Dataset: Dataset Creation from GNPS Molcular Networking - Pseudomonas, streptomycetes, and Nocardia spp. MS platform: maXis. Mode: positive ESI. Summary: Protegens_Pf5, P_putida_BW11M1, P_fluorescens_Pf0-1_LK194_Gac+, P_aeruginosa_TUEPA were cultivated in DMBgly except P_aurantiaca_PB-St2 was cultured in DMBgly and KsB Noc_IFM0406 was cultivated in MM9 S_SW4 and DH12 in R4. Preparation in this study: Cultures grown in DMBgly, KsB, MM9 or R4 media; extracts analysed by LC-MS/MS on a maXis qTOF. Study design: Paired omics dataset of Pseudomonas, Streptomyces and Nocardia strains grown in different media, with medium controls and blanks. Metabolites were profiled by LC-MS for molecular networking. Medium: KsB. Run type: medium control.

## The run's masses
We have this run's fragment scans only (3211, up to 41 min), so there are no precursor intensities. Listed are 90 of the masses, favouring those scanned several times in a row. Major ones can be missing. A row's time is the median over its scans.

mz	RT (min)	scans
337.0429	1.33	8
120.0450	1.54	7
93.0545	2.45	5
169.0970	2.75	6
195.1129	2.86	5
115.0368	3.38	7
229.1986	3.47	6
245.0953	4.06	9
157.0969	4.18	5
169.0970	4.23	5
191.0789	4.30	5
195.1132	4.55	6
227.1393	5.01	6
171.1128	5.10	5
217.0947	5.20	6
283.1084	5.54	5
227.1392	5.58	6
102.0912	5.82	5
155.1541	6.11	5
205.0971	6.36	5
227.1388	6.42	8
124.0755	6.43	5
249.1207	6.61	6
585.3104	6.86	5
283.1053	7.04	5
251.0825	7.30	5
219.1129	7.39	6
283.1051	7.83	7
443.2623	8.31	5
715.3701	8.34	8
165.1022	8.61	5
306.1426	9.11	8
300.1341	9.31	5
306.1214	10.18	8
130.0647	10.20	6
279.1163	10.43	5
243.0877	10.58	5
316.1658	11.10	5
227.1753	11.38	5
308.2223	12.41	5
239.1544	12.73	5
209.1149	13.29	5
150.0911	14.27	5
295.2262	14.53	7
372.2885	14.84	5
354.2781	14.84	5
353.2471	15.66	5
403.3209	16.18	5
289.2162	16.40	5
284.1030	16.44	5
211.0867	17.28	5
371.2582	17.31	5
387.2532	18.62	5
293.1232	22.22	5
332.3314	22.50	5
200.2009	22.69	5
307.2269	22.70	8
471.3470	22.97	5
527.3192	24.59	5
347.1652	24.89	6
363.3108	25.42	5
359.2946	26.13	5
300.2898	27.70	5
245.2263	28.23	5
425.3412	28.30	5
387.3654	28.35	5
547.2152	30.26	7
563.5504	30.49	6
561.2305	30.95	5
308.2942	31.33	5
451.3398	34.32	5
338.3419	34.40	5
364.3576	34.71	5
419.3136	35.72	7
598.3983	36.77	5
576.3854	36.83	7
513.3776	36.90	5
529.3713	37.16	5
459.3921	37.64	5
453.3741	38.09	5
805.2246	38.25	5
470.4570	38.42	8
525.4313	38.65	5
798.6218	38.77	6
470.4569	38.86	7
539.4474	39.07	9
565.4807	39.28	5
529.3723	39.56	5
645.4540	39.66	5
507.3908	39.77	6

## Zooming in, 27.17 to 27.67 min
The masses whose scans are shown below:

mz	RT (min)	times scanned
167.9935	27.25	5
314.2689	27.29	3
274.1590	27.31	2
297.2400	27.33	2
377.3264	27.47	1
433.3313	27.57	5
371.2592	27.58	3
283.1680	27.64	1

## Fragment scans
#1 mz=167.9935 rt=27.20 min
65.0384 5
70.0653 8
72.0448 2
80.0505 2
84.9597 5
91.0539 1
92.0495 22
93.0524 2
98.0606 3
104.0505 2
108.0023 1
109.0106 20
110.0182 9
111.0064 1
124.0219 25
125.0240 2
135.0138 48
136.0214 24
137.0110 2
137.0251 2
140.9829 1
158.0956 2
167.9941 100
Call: [M+H]+, C7H5NS2, s1c(=S)[nH]c2ccccc12, 2-Mercaptobenzothiazole [level 2]

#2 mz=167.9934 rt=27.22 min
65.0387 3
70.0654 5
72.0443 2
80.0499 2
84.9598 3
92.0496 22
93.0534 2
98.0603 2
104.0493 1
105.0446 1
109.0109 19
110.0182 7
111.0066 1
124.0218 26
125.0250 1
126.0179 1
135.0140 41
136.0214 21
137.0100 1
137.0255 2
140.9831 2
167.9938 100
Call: Neutral formula C7H5NS2 ([M+H]+); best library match 2-Mercaptobenzothiazole, SMILES S=c1[nH]c2ccccc2s1. Compound class: Organoheterocyclic compounds > Benzothiazoles.

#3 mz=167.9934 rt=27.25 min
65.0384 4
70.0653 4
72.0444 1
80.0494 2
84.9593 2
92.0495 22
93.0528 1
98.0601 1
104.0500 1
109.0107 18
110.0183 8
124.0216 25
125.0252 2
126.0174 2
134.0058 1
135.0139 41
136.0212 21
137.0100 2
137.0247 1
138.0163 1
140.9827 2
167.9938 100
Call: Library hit: 2-Mercaptobenzothiazole; C7H5NS2; [M+H]+; S=c1[nH]c2ccccc2s1. Compound class: Organoheterocyclic compounds > Benzothiazoles.

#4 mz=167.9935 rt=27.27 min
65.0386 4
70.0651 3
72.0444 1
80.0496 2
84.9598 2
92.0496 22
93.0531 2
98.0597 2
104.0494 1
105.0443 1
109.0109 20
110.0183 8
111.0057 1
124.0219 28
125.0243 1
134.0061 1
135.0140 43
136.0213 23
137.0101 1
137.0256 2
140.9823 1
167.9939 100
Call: [M+H]+, C7H5NS2, S=c1[nH]c2ccccc2s1, 2-Mercaptobenzothiazole [level 2]. (Organoheterocyclic compounds > Benzothiazoles)

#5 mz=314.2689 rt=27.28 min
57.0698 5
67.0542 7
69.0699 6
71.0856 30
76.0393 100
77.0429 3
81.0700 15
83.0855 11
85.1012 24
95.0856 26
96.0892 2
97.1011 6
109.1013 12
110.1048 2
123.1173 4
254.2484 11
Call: N-palmitoylglycine, C18H35NO3, [M+H]+, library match (level 2). SMILES CCCCCCCCCCCCCCCC(=O)NCC(=O)O Chain, branch and double-bond positions are not determined. (Carboxylic acids and derivatives)

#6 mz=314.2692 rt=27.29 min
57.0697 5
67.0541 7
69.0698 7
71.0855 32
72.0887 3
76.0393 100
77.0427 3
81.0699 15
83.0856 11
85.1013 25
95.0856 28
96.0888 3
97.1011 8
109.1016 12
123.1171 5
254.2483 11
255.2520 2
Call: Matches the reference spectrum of N-palmitoylglycine. Formula C18H35NO3, ion [M+H]+, structure CCCCCCCCCCCCCCCC(=O)NCC(=O)O. Chain isomers are possible. Class: Carboxylic acids and derivatives.

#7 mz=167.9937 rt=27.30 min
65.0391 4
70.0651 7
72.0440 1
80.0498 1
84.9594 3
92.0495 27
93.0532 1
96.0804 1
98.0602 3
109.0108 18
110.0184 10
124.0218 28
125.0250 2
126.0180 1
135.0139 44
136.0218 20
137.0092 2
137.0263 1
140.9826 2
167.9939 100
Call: Putatively 2-Mercaptobenzothiazole (C7H5NS2, [M+H]+): c1ccc2sc(=S)[nH]c2c1. Class: Organoheterocyclic compounds / Benzothiazoles.

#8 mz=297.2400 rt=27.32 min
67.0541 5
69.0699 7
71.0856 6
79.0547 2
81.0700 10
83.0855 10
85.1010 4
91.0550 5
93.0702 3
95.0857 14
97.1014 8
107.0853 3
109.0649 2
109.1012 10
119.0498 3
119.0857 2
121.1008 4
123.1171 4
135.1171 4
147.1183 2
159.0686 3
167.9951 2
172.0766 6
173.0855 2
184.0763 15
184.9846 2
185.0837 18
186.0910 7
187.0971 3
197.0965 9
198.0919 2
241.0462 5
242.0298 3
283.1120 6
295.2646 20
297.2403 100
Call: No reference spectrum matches. No formula scored well. Low-mass fragments fit 97.1014 C7H13+, 95.0857 C7H11+, 83.0855 C6H11+, 81.0700 C6H9+, 69.0699 C5H9+.

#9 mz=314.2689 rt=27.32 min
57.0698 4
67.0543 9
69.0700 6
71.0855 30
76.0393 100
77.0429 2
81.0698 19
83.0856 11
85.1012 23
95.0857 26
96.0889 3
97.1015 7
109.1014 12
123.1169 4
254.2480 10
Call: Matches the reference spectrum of N-palmitoylglycine. Formula C18H35NO3, ion [M+H]+, structure CCCCCCCCCCCCCCCC(=O)NCC(=O)O. Branching and double-bond position are not determined by this spectrum. Belongs to Organic acids and derivatives / Carboxylic acids and derivatives.

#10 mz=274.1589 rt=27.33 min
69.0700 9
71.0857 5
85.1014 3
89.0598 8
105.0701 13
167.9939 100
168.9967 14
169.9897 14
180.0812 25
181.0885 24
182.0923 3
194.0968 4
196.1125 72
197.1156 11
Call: Composition C20H20N+; not identified further. A better scan would help confirm this. Some main peaks are unassigned, so the spectrum may be mixed.

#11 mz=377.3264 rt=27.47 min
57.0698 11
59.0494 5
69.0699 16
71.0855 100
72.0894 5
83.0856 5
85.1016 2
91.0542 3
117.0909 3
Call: Ion formula probably C21H45O5+. (p = 0.66).
Structure candidates for C21H44O5 [M+H]+, most likely first:
- 2-(1-hexadecoxyethoxy)propane-1,2,3-triol, CCCCCCCCCCCCCCCCOC(C)OC(O)(CO)CO (0.08)
- 2-[2-[2-(2-nonoxypropoxy)propoxy]propoxy]propan-1-ol, CCCCCCCCCOC(C)COC(C)COC(C)COC(C)CO (0.06)
- 2-[2-[2-(2-tridecoxyethoxy)ethoxy]ethoxy]ethanol, CCCCCCCCCCCCCOCCOCCOCCOCCO (0.04)
- 2-[2-[2-(2-hydroxyethoxy)pentadecan-4-yloxy]ethoxy]ethanol, CCCCCCCCCCCC(CC(C)OCCO)OCCOCCO (0.04)
- something else (0.78)

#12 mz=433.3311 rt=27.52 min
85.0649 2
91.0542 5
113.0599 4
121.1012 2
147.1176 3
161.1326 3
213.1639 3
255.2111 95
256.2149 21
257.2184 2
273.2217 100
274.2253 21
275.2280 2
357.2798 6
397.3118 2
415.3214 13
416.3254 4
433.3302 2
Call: Composition C27H45O4+; not identified further. (p = 1.00)

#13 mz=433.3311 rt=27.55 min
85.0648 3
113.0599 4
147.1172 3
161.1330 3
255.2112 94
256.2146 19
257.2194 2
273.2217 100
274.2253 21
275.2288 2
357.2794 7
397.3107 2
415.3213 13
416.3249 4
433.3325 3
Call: Composition C27H45O4+; not identified further. (p = 1.00)

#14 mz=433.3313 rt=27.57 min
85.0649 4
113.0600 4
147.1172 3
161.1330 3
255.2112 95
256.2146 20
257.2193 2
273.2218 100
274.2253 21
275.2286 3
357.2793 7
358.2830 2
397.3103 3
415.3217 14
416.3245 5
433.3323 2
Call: Composition C27H45O4+; not identified further. (p = 1.00)

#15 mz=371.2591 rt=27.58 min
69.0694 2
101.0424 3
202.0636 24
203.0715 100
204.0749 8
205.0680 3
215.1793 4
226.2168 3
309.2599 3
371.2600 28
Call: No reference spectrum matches. Tentative formulas, best first: C24H35O3+, score 0.33.

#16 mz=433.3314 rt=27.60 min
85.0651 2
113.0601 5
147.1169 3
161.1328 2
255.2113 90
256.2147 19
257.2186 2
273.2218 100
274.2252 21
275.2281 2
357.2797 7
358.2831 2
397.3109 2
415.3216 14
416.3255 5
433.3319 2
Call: Composition C27H45O4+; not identified further. (p = 1.00)

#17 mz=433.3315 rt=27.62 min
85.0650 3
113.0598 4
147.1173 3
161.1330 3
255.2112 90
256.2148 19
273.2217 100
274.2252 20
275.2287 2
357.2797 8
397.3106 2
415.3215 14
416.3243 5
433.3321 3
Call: Composition C27H45O4+; not identified further. (p = 1.00)

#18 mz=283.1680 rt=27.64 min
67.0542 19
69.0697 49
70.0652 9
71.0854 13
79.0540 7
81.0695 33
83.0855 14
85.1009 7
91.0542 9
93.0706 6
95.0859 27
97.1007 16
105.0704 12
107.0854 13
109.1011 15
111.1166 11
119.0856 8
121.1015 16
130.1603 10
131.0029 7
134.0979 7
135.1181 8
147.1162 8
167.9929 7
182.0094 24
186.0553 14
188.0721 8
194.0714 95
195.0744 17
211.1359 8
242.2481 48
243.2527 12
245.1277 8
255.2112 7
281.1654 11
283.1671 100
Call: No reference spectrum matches. No formula scored well. Low-mass fragments fit 121.1015 C9H13+, 95.0859 C7H11+, 81.0695 C6H9+, 69.0697 C5H9+, 67.0542 C5H7+.

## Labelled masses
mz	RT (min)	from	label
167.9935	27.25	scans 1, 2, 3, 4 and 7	putatively 2-Mercaptobenzothiazole, C7H5NS2 [M+H]+, usually a lab contaminant
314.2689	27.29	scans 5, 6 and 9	putatively N-palmitoylglycine or an isomer, C18H35NO3 [M+H]+
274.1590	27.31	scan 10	probably C20H20N+ (the spectrum may be mixed)
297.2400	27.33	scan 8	unknown
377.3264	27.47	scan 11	tentatively C21H45O5+
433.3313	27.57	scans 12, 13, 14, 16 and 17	C27H45O4+
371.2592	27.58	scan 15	unknown
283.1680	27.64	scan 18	unknown